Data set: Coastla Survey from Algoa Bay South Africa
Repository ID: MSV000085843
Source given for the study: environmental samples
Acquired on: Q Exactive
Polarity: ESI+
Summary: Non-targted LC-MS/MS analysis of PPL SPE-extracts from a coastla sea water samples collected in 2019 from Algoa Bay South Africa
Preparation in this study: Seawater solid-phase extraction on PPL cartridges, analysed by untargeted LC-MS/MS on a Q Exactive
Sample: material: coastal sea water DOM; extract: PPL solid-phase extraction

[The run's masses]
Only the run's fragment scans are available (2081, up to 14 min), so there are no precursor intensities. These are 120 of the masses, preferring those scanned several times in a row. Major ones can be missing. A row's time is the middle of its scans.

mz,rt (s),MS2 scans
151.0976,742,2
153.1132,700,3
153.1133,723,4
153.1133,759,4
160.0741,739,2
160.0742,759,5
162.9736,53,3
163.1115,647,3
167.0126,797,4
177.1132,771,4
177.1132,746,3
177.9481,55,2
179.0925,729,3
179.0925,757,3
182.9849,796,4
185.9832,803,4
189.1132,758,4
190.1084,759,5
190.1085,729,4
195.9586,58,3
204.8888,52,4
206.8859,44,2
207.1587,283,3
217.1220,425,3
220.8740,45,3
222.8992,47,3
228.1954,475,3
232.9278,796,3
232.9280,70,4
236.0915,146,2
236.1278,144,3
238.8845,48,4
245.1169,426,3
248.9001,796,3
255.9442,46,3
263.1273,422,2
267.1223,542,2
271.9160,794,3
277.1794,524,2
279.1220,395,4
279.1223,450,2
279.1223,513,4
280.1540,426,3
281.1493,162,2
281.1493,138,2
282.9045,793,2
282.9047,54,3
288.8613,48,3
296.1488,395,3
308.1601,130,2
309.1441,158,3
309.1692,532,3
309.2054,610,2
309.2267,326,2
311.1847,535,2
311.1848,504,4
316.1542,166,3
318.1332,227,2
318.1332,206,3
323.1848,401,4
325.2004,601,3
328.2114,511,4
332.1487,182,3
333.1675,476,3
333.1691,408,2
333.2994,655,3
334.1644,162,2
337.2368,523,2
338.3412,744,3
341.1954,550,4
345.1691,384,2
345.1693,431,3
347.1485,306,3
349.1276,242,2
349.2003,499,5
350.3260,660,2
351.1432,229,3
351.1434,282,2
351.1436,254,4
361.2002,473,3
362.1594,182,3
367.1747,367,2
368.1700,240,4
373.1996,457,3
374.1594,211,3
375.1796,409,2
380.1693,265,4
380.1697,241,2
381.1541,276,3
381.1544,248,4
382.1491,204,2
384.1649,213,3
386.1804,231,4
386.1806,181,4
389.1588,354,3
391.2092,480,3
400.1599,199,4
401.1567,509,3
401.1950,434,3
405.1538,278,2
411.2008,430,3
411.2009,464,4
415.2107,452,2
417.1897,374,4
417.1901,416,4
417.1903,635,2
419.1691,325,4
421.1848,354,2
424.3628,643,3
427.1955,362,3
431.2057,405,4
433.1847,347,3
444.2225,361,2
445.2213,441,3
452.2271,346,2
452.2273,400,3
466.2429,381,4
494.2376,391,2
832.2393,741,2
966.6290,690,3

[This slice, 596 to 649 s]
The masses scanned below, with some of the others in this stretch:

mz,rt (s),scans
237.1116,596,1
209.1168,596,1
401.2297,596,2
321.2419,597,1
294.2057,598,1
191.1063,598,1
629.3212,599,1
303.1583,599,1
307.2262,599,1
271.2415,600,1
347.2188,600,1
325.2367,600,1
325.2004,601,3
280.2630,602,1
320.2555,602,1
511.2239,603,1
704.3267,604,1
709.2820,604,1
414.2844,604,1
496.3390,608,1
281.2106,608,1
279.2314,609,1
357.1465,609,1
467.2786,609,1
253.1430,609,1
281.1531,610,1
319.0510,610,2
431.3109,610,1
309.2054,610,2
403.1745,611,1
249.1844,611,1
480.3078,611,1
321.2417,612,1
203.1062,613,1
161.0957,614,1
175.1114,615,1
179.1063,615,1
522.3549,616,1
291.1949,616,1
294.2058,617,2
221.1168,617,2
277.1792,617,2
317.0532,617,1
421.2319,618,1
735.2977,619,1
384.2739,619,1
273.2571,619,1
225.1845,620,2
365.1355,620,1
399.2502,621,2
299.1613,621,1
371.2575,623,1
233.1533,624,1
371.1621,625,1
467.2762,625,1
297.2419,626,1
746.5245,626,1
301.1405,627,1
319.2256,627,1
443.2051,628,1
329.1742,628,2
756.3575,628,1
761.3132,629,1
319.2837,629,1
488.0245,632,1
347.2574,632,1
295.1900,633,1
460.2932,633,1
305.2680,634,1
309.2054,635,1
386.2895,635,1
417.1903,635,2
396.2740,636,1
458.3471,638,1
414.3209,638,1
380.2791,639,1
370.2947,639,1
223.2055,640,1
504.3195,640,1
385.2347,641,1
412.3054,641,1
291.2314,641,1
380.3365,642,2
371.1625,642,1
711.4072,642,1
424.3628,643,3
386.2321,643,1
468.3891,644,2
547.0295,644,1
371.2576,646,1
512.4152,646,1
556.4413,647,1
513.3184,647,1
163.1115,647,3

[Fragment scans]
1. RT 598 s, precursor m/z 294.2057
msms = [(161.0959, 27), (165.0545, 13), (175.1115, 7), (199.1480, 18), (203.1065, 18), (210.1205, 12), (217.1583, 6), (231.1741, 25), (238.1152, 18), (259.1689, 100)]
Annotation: C17H28NO3+; most likely C17H24O3 as [M+NH4]+. No structure assigned. (p = 0.97).
Fragment ions:
  259.1689 C17H23O2+ (H2O + NH3 lost)
  231.1741 C16H23O+ (CH5NO2 lost)
  217.1583 C15H21O+ (C2H7NO2 lost)
  199.1480 C15H19+
  175.1115 C12H15O+
  165.0545 C9H9O3+
  161.0959 C11H13O+

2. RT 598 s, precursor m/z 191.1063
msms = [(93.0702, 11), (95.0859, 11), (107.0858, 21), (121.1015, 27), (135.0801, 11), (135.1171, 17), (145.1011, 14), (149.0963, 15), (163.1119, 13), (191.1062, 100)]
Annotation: Composition C12H15O2+; not identified further. (p = 1.00).
Fragment ions:
  191.1062 C12H15O2+ precursor
  163.1119 C11H15O+ (CO lost)
  149.0963 C10H13O+ (C2H2O lost)
  145.1011 C11H13+ (CH2O2 lost)
  135.1171 C10H15+ (C2O2 lost)
  121.1015 C9H13+ (C3H2O2 lost)
  107.0858 C8H11+ (C4H4O2 lost)
  95.0859 C7H11+ (C5H4O2 lost)
  93.0702 C7H9+ (C5H6O2 lost)

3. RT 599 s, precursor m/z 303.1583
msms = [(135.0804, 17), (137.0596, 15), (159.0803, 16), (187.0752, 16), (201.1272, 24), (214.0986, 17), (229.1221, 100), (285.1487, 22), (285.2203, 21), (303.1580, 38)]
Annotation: Composition C18H23O4+; not identified further. (p = 1.00).
Fragment ions:
  303.1580 C18H23O4+ precursor
  285.1487 C18H21O3+ (H2O lost)
  229.1221 C15H17O2+ (C3H6O2 lost)
  214.0986 C14H14O2+•
  201.1272 C14H17O+
  187.0752 C12H11O2+
  159.0803 C11H11O+
  137.0596 C8H9O2+

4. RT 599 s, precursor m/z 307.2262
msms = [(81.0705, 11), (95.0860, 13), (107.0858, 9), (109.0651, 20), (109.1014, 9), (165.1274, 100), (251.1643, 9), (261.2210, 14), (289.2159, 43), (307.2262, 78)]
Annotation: Composition C19H31O3+; not identified further. (p = 1.00).
Fragment ions:
  307.2262 C19H31O3+ precursor
  289.2159 C19H29O2+ (H2O lost)
  261.2210 C18H29O+ (CH2O2 lost)
  251.1643 C15H23O3+ (C4H8 lost)
  165.1274 C11H17O+
  109.1014 C8H13+
  109.0651 C7H9O+
  107.0858 C8H11+
  95.0860 C7H11+
  81.0705 C6H9+

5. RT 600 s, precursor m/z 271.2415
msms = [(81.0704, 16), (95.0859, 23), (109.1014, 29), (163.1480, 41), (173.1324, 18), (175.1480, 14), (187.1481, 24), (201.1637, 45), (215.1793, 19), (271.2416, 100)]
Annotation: Composition C20H31+; not identified further. (p = 1.00).
Fragment ions:
  271.2416 C20H31+ precursor
  215.1793 C16H23+ (C4H8 lost)
  201.1637 C15H21+ (C5H10 lost)
  187.1481 C14H19+ (C6H12 lost)
  175.1480 C13H19+ (C7H12 lost)
  173.1324 C13H17+ (C7H14 lost)
  163.1480 C12H19+
  109.1014 C8H13+
  95.0859 C7H11+
  81.0704 C6H9+

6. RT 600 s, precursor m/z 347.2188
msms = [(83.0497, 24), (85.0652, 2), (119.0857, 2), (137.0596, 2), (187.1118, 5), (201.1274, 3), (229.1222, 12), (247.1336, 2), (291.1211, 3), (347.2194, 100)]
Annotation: C19H32NaO4+; most likely C19H32O4 as [M+Na]+. No structure assigned. This scan alone may not settle the call. (p = 0.75).
Fragment ions:
  347.2194 C19H32NaO4+ precursor
  187.1118 C13H15O+
  137.0596 C8H9O2+
  119.0857 C9H11+
  85.0652 C5H9O+
  83.0497 C5H7O+

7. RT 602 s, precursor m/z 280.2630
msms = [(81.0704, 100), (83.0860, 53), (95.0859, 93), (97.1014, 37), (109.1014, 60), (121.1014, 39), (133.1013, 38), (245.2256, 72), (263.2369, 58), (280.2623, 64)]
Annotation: Likely the lipid FA 18:2 amide (C18H33NO, [M+H]+). (p = 0.77).
Fragment ions:
  280.2623 C18H34NO+ precursor
  263.2369 C18H31O+ (NH3 lost)
  133.1013 C10H13+
  121.1014 C9H13+
  109.1014 C8H13+
  97.1014 C7H13+
  95.0859 C7H11+
  83.0860 C6H11+
  81.0704 C6H9+

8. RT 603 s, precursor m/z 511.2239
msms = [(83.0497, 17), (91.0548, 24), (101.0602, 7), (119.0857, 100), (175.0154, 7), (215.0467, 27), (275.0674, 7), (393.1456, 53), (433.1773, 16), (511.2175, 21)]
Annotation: Ion formula probably C29H36O6P+. (p = 0.78).
Candidates for C29H35O6P [M+H]+, with the chance of each:
  CC(C)(c1ccccc1)c1ccc(OP2(=O)OCC(CO)(CO)CO2)c(C(C)(C)c2ccccc2)c1 (in silico): 0.10
  not listed: 0.90
Fragment ions:
  433.1773 C23H30O6P+ (C6H6 lost)
  215.0467 C9H12O4P+
  175.0154 C6H8O4P+
  119.0857 C9H11+
  101.0602 C5H9O2+
  91.0548 C7H7+
  83.0497 C5H7O+

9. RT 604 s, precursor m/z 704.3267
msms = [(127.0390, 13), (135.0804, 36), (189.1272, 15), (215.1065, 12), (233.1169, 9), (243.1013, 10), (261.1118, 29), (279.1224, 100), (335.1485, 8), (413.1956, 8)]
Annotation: C36H50NO13+; most likely C36H46O13 as [M+NH4]+. No structure assigned. (p = 0.75).
Fragment ions:
  413.1956 C24H29O6+
  279.1224 C15H19O5+
  261.1118 C15H17O4+
  243.1013 C15H15O3+
  233.1169 C14H17O3+
  215.1065 C14H15O2+
  189.1272 C13H17O+
  127.0390 C6H7O3+

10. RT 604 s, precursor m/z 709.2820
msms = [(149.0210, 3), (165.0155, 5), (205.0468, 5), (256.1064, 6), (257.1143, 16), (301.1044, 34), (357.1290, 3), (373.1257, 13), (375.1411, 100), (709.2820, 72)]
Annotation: Comes out with scan 9, and the two masses fit one molecule, C36H46O13, as [M+NH4]+ there and [M+Na]+ here. So this ion is probably C36H46NaO13+.
Fragment ions:
  709.2820 C36H46NaO13+ precursor
  375.1411 C18H24NaO7+
  373.1257 C18H22NaO7+
  301.1044 C15H18NaO5+
  205.0468 C9H10NaO4+
  165.0155 C6H6NaO4+

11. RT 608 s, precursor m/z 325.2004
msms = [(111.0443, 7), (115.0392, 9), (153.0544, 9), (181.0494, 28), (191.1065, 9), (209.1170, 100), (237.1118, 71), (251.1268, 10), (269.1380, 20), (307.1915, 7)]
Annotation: C18H29O5+; most likely C18H28O5 as [M+H]+. No structure assigned. (p = 0.82).
Fragment ions:
  307.1915 C18H27O4+ (H2O lost)
  269.1380 C14H21O5+ (C4H8 lost)
  237.1118 C13H17O4+ (C5H12O lost)
  209.1170 C12H17O3+
  191.1065 C12H15O2+
  181.0494 C9H9O4+
  153.0544 C8H9O3+
  115.0392 C5H7O3+
  111.0443 C6H7O2+

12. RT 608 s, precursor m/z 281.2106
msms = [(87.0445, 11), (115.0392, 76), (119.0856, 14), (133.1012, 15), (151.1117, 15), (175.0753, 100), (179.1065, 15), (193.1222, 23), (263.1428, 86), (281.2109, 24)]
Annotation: Ion formula probably C17H29O3+.

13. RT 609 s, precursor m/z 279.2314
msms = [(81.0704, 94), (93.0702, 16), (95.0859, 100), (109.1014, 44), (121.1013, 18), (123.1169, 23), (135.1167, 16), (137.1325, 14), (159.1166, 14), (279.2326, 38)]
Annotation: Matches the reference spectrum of FA 18:3: C18H30O2, ion [M+H]+. Double-bond position and branching are not determined.
Fragment ions:
  279.2326 C18H31O2+ precursor
  137.1325 C10H17+
  135.1167 C10H15+
  123.1169 C9H15+
  121.1013 C9H13+
  109.1014 C8H13+
  95.0859 C7H11+
  93.0702 C7H9+
  81.0704 C6H9+

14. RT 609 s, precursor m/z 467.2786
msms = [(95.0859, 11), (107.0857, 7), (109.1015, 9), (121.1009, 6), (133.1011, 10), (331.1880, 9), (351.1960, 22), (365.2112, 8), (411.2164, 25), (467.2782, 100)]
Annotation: Composition C29H39O5+; not identified further. (p = 0.90).
Fragment ions:
  467.2782 C29H39O5+ precursor
  411.2164 C25H31O5+ (C4H8 lost)
  365.2112 C24H29O3+
  351.1960 C23H27O3+
  133.1011 C10H13+
  121.1009 C9H13+
  109.1015 C8H13+
  107.0857 C8H11+
  95.0859 C7H11+

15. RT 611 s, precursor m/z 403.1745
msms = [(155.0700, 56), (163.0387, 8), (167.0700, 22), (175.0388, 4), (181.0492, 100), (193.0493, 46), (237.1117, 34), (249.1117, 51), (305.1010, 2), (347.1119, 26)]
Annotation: Tentatively Arzanol, CCc1oc(=O)c(Cc2c(O)c(CC=C(C)C)c(O)c(C(C)=O)c2O)c(O)c1C or a related isomer (C22H26O7, [M+H]+). (p = 0.66).
Candidates for C22H26O7 [M+H]+, with the chance of each:
  Arzanol, CCc1oc(=O)c(Cc2c(O)c(CC=C(C)C)c(O)c(C(C)=O)c2O)c(O)c1C: 0.45
  not listed: 0.55
Fragment ions:
  237.1117 C13H17O4+
  193.0493 C10H9O4+
  181.0492 C9H9O4+
  175.0388 C10H7O3+
  167.0700 C9H11O3+
  163.0387 C9H7O3+
  155.0700 C8H11O3+

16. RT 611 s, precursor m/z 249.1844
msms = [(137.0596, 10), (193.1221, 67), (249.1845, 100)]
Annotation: Likely 3',5'-Bis(tert-butyl)-4'-hydroxyacetophenone, CC(=O)c1cc(C(C)(C)C)c(O)c(C(C)(C)C)c1 (C16H24O2, [M+H]+). (p = 0.86).
Candidates for C16H24O2 [M+H]+, with the chance of each:
  3',5'-Bis(tert-butyl)-4'-hydroxyacetophenone, CC(=O)c1cc(C(C)(C)C)c(O)c(C(C)(C)C)c1: 0.86
  1-(3,5-dibutyl-4-hydroxyphenyl)ethanone, CCCCc1cc(C(C)=O)cc(CCCC)c1O: 0.04
  not listed: 0.10
Fragment ions:
  249.1845 C16H25O2+ precursor
  193.1221 C12H17O2+ (C4H8 lost)
  137.0596 C8H9O2+

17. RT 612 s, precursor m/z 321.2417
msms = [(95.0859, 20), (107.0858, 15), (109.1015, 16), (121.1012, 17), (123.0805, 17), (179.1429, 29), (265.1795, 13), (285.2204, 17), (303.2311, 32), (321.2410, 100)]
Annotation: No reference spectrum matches. No formula scored well. Precursor loses H2O to 303.2311, C4H8 to 265.1795. By mass alone: 123.0805 C8H11O+, 121.1012 C9H13+, 109.1015 C8H13+, 107.0858 C8H11+, 95.0859 C7H11+.

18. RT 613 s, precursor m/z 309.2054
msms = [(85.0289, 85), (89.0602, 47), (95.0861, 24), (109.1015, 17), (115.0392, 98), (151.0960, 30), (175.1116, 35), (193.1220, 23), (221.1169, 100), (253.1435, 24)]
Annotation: C18H29O4+; most likely C18H28O4 as [M+H]+. No structure assigned. (p = 0.83).
Fragment ions:
  253.1435 C14H21O4+ (C4H8 lost)
  221.1169 C13H17O3+ (C5H12O lost)
  193.1220 C12H17O2+
  175.1116 C12H15O+
  151.0960 C6H15O4+
  115.0392 C5H7O3+
  109.1015 C8H13+
  95.0861 C7H11+
  85.0289 C4H5O2+

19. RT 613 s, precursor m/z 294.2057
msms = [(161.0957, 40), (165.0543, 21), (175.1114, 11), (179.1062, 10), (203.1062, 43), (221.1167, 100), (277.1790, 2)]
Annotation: Composition C17H28NO3+; not identified further.

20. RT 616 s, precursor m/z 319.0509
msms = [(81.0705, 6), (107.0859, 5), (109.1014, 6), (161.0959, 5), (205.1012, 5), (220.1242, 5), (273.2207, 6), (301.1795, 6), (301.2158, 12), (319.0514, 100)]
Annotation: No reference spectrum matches. No formula scored well. By mass alone: 109.1014 C8H13+, 107.0859 C8H11+, 81.0705 C6H9+.

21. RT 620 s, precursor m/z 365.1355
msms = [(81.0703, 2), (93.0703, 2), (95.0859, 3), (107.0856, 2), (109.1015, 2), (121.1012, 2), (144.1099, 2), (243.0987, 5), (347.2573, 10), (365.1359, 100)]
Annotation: Ion formula probably C20H22NaO5+. (p = 0.62).
Fragment ions:
  365.1359 C20H22NaO5+ precursor
  243.0987 C13H16NaO3+
  121.1012 C9H13+
  109.1015 C8H13+
  107.0856 C8H11+
  95.0859 C7H11+
  93.0703 C7H9+
  81.0703 C6H9+

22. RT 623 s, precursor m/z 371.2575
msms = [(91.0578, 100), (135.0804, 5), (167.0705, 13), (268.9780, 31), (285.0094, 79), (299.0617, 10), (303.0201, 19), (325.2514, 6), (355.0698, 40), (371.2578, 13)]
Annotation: Likely siloxane background ion. (p = 0.95)

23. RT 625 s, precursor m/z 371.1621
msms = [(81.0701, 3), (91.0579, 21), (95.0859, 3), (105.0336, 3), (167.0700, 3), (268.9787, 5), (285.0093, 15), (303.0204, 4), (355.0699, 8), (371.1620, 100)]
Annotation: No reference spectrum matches. No formula scored well. By mass alone: 95.0859 C7H11+, 81.0701 C6H9+.

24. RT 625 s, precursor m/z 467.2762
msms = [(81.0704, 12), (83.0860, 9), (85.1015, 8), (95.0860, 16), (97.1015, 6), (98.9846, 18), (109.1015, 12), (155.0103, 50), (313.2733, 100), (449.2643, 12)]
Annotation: Ion formula probably C22H44O8P+.

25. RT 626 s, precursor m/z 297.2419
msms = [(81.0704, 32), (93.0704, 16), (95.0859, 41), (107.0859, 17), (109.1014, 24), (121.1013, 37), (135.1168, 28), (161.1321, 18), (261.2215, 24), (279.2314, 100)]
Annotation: Composition C18H33O3+; not identified further. (p = 1.00).
Fragment ions:
  261.2215 C18H29O+ (2 H2O lost)
  161.1321 C12H17+
  135.1168 C10H15+
  121.1013 C9H13+
  109.1014 C8H13+
  107.0859 C8H11+
  95.0859 C7H11+
  93.0704 C7H9+
  81.0704 C6H9+

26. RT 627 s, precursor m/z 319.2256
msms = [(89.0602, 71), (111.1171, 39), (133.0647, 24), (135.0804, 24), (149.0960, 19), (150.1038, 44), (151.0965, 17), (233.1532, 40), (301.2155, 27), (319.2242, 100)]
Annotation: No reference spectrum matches. No formula scored well. Precursor loses H2O to 301.2155. By mass alone: 149.0960 C10H13O+, 133.0647 C9H9O+, 111.1171 C8H15+, 89.0602 C4H9O2+. Often a marker: 89.0602 (polyethylene glycol unit); isomers are possible.

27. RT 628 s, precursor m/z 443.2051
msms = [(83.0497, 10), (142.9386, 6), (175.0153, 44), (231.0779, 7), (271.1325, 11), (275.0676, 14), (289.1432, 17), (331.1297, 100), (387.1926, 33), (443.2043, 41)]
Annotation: Ion formula probably C25H31O7+. This scan alone may not settle the call.

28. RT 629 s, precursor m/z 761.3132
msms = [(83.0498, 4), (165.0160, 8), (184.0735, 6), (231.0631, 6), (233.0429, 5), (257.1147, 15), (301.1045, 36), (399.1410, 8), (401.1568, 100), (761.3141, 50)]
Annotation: Tentatively CC=C(C)C(=O)OC(C1=C(C)C(=O)OC1OC1OC(=O)C(C)=C1C(OC(=O)C(C)=CC)C1(C)C(C)CCC2OC21C=O)C1(C)C(C)CCC2OC21C=O or a related isomer (C40H50O13, [M+Na]+). (p = 0.51). Class: Prenol lipids.
Candidates for C40H50O13 [M+Na]+, with the chance of each:
  CC=C(C)C(=O)OC(C1=C(C)C(=O)OC1OC1OC(=O)C(C)=C1C(OC(=O)C(C)=CC)C1(C)C(C)CCC2OC21C=O)C1(C)C(C)CCC2OC21C=O: 0.31
  not listed: 0.69
Fragment ions:
  761.3141 C40H50NaO13+ precursor
  401.1568 C20H26NaO7+
  399.1410 C20H24NaO7+
  301.1045 C15H18NaO5+
  257.1147 C14H18NaO3+
  233.0429 C10H10NaO5+
  231.0631 C11H12NaO4+
  165.0160 C6H6NaO4+
  83.0498 C5H7O+

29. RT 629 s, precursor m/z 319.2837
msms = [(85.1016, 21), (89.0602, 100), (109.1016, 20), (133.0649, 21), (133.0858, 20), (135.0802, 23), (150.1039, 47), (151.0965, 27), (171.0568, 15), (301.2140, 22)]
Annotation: Ion formula probably C18H39O4+. (p = 0.60).
Candidates for C18H38O4 [M+H]+, with the chance of each:
  Triethylene Glycol Monododecyl Ether, CCCCCCCCCCCCOCCOCCOCCO: 0.14
  not listed: 0.86
Fragment ions:
  151.0965 C6H15O4+
  109.1016 C8H13+
  85.1016 C6H13+

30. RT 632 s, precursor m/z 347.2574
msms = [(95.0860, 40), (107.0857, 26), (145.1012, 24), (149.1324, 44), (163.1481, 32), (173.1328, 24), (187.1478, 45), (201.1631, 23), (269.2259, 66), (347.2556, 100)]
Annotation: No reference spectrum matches. No formula scored well. By mass alone: 173.1328 C13H17+, 163.1481 C12H19+, 149.1324 C11H17+, 145.1012 C11H13+, 107.0857 C8H11+, 95.0860 C7H11+.

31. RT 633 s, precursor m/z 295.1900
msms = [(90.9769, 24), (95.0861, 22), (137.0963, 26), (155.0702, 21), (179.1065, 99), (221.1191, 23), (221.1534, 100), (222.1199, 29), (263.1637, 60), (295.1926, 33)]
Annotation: C17H27O4+; most likely C17H26O4 as [M+H]+. No structure assigned. (p = 0.75).
Fragment ions:
  295.1926 C17H27O4+ precursor
  221.1534 C14H21O2+ (C3H6O2 lost)
  179.1065 C11H15O2+
  155.0702 C8H11O3+
  137.0963 C9H13O+
  95.0861 C7H11+

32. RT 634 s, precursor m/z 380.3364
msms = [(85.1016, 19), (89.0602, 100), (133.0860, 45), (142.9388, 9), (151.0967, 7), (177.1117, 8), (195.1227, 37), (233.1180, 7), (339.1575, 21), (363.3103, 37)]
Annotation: [M+NH4]+ of C20H42O5; probably 3,6,9,12-Tetraoxatetracosan-1-ol, CCCCCCCCCCCCOCCOCCOCCOCCO or a near isomer. (p = 0.81).
Fragment ions:
  363.3103 C20H43O5+ (NH3 lost)
  195.1227 C8H19O5+
  151.0967 C6H15O4+
  85.1016 C6H13+

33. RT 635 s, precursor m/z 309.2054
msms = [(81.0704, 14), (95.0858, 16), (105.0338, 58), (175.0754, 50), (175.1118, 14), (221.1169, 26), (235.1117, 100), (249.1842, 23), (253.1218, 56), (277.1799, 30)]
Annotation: Ion formula probably C18H29O4+. Another ion of the same compound would help confirm this.

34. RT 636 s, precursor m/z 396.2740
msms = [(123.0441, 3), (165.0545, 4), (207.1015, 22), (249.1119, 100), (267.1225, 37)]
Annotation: Ion formula probably C22H38NO5+. Some main peaks are unassigned, so the spectrum may be mixed.

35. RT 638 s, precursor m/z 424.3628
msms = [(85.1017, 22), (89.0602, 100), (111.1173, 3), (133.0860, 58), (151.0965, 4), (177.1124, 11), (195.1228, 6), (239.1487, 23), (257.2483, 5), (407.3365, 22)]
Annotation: [M+NH4]+ of C22H46O6; probably Laureth-5, CCCCCCCCCCCCOCCOCCOCCOCCOCCO or a near isomer. (p = 0.82).
Fragment ions:
  407.3365 C22H47O6+ (NH3 lost)
  239.1487 C10H23O6+
  195.1228 C8H19O5+
  85.1017 C6H13+

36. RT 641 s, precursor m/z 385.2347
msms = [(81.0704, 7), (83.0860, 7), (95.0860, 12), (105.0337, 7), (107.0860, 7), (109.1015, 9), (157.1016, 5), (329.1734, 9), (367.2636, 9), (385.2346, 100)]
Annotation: Ion formula probably C22H34NaO4+. (p = 0.81).
Fragment ions:
  385.2346 C22H34NaO4+ precursor
  329.1734 C18H26NaO4+ (C4H8 lost)
  157.1016 C12H13+
  109.1015 C8H13+
  107.0860 C8H11+
  105.0337 C7H5O+
  95.0860 C7H11+
  83.0860 C6H11+
  81.0704 C6H9+

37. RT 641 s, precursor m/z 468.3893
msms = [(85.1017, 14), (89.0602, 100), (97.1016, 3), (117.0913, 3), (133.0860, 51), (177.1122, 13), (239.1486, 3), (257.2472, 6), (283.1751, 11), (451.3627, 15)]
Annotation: C24H54NO7+; most likely C24H50O7 as [M+NH4]+. No structure assigned. (p = 0.82).
Candidates for C24H50O7 [M+NH4]+, with the chance of each:
  Hexaethylene glycol monododecyl ether, CCCCCCCCCCCCOCCOCCOCCOCCOCCOCCO: 0.38
  CCCCCCCCCCC(C)OCCOCCOCCOCCOCCOCCO (in silico): 0.05
  not listed: 0.57
Fragment ions:
  451.3627 C24H51O7+ (NH3 lost)
  283.1751 C12H27O7+
  257.2472 C16H33O2+
  85.1017 C6H13+

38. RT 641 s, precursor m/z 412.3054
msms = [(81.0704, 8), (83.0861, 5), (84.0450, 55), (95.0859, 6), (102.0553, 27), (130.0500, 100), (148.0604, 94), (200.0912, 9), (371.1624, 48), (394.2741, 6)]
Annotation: A weak lead: FA 18:1 amide of glutamic acid, C23H41NO5, [M+H]+. (p = 0.52).
Fragment ions:
  200.0912 C9H14NO4+
  148.0604 C5H10NO4+
  130.0500 C5H8NO3+
  102.0553 C4H8NO2+
  95.0859 C7H11+
  84.0450 C4H6NO+
  83.0861 C6H11+
  81.0704 C6H9+

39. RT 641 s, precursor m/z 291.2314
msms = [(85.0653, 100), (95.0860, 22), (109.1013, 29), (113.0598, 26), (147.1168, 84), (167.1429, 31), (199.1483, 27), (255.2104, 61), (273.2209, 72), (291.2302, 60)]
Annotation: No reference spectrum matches. Ranked ion formulas (unconfirmed): C19H31O2+, score 0.94. Assuming C19H31O2+: peaks explained: 273.2209 C19H29O+, 255.2104 C19H27+, 167.1429 C11H19O+, 147.1168 C11H15+, 113.0598 C6H9O2+, 109.1013 C8H13+, 95.0860 C7H11+, 85.0653 C5H9O+. Precursor loses H2O to 273.2209, 2 H2O to 255.2104.

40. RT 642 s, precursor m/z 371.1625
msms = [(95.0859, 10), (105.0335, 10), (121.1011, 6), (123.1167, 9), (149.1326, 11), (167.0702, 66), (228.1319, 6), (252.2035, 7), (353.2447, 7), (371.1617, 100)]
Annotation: Ion formula probably C20H23N2O5+. (p = 0.59).
Fragment ions:
  371.1617 C20H23N2O5+ precursor
  167.0702 C9H11O3+
  149.1326 C11H17+
  123.1167 C9H15+
  121.1011 C9H13+
  105.0335 C7H5O+
  95.0859 C7H11+

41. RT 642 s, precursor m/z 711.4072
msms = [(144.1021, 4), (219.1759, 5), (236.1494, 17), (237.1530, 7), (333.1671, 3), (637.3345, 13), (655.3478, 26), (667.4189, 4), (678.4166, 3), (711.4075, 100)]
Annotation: Ion formula probably C39H60NaO10+. (p = 0.73).
Fragment ions:
  711.4075 C39H60NaO10+ precursor
  667.4189 C38H60NaO8+ (CO2 lost)
  655.3478 C35H52NaO10+ (C4H8 lost)
  637.3345 C35H50NaO9+ (C4H10O lost)
  333.1671 C17H26NaO5+

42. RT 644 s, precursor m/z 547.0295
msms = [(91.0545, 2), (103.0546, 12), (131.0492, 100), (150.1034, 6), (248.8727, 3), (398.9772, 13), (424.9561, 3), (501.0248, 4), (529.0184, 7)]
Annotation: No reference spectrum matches. No formula scored well. By mass alone: 150.1034 C8H12N3+, 103.0546 C8H7+.

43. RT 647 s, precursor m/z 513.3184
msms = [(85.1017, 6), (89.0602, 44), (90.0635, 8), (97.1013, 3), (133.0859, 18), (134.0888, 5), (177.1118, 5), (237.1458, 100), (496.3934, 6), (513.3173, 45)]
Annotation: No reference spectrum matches. No formula scored well. By mass alone: 133.0859 C6H13O3+, 89.0602 C4H9O2+, 85.1017 C6H13+. Often a marker: 133.0859 (polyethylene glycol unit), 89.0602 (polyethylene glycol unit); isomers are possible.

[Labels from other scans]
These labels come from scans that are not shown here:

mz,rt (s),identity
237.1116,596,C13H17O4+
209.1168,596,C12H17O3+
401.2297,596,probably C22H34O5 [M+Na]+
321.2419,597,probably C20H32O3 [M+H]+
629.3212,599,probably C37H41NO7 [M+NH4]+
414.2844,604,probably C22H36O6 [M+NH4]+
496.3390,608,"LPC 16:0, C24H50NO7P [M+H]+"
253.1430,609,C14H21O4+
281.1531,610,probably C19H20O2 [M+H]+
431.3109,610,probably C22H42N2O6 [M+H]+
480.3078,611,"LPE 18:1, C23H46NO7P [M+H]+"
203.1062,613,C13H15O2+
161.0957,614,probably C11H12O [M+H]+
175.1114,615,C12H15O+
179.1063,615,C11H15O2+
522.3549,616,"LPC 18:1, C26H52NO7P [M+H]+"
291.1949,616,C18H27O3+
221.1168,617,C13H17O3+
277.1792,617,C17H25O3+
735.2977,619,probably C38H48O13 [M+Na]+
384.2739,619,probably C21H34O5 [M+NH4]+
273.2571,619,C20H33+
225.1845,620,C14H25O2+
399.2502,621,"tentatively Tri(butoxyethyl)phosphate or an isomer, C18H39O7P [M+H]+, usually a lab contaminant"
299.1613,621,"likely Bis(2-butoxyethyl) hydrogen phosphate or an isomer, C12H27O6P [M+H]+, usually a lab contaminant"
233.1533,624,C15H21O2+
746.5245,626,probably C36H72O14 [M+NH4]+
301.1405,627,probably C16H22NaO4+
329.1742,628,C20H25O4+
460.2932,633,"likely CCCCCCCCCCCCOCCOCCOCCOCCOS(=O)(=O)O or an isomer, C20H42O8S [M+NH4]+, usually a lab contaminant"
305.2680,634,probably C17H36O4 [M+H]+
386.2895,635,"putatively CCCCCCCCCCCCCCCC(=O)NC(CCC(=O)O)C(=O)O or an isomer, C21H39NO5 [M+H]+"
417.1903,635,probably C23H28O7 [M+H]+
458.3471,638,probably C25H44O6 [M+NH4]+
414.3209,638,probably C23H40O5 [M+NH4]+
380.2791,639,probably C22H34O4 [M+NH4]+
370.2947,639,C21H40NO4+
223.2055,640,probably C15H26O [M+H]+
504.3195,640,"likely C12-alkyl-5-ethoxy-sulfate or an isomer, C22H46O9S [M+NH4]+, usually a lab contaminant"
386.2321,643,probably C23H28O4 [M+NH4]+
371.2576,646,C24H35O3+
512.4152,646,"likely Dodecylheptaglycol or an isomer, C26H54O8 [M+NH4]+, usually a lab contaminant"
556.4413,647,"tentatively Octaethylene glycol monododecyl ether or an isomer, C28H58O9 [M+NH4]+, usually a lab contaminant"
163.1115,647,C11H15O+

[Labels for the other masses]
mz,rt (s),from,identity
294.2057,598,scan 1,probably C17H24O3 [M+NH4]+
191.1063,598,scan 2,C12H15O2+
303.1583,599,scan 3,C18H23O4+
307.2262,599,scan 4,C19H31O3+
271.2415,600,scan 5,C20H31+
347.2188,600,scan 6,probably C19H32O4 [M+Na]+
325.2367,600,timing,probably [M+H]+ of the molecule that gives 347.2188 (C19H32O4)
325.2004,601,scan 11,probably C18H28O5 [M+H]+
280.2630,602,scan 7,"likely FA 18:2 amide, C18H33NO [M+H]+"
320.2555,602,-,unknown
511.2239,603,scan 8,tentatively C29H36O6P+
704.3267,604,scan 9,probably C36H46O13 [M+NH4]+
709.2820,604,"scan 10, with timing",probably [M+Na]+ of the molecule that gives 704.3267 (C36H46O13)
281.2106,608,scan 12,tentatively C17H29O3+
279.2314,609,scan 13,"putatively FA 18:3, C18H30O2 [M+H]+"
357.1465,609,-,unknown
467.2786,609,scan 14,C29H39O5+
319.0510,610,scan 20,unknown
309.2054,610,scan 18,probably C18H28O4 [M+H]+
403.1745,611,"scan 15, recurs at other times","tentatively Arzanol or an isomer, C22H26O7 [M+H]+ (perhaps background, or a peak's tail)"
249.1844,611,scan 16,"likely 3',5'-Bis(tert-butyl)-4'-hydroxyacetophenone, C16H24O2 [M+H]+, usually a lab contaminant"
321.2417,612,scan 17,unknown
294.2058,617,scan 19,probably C17H28NO3+
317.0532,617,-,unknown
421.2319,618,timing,"probably [M+Na]+ of the molecule that gives 399.2502 (tentatively Tri(butoxyethyl)phosphate or an isomer), usually a lab contaminant"
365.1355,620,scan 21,tentatively C20H22NaO5+
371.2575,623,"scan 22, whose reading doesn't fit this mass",unknown
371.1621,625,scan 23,unknown
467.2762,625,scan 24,tentatively C22H44O8P+
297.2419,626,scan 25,C18H33O3+
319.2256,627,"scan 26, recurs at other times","unknown (perhaps background, or a peak's tail)"
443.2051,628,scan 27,tentatively C25H31O7+
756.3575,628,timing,probably [M+NH4]+ of the molecule that gives 761.3132 (C40H50O13)
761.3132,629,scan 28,"tentatively CC=C(C)C(=O)OC(C1=C(C)C(=O)OC1OC1OC(=O)C(C)=C1C(OC(=O)C(C)=CC)C1(C)C(C)CCC2OC21C=O)C1(C)C(C)CCC2OC21C=O or an isomer, C40H50O13 [M+Na]+"
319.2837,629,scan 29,tentatively C18H39O4+
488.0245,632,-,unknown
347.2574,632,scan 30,unknown
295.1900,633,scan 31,probably C17H26O4 [M+H]+
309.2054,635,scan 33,tentatively C18H29O4+
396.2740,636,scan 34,tentatively C22H38NO5+ (the spectrum may be mixed)
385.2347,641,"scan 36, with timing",probably [M+Na]+ of the molecule that gives 380.2791 (C22H34O4)
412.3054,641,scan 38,"tentatively FA 18:1 amide of glutamic acid, C23H41NO5 [M+H]+"
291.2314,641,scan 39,unknown
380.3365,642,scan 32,"likely 3,6,9,12-Tetraoxatetracosan-1-ol or an isomer, C20H42O5 [M+NH4]+, usually a lab contaminant"
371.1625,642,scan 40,tentatively C20H23N2O5+
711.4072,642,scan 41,tentatively C39H60NaO10+
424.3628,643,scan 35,"likely Laureth-5 or an isomer, C22H46O6 [M+NH4]+, usually a lab contaminant"
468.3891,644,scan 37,"probably C24H50O7 [M+NH4]+, in a PEG-type series, so probably a contaminant"
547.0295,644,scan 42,unknown
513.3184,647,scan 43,unknown

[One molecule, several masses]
- At 600 s, 2 masses probably come from one molecule, C19H32O4: 347.2188 [M+Na]+ and 325.2367 [M+H]+.
- At 604 s, 2 masses probably come from one molecule, C36H46O13: 704.3267 [M+NH4]+ and 709.2820 [M+Na]+.
- At 621 s, 2 masses probably come from one molecule, tentatively Tri(butoxyethyl)phosphate or an isomer (C18H39O7P), usually a lab contaminant: 399.2502 [M+H]+ and 421.2319 [M+Na]+.
- At 629 s, 2 masses probably come from one molecule, tentatively CC=C(C)C(=O)OC(C1=C(C)C(=O)OC1OC1OC(=O)C(C)=C1C(OC(=O)C(C)=CC)C1(C)C(C)CCC2OC21C=O)C1(C)C(C)CCC2OC21C=O or an isomer (C40H50O13): 761.3132 [M+Na]+ and 756.3575 [M+NH4]+.
- At 639 s, 2 masses probably come from one molecule, C22H34O4: 380.2791 [M+NH4]+ and 385.2347 [M+Na]+.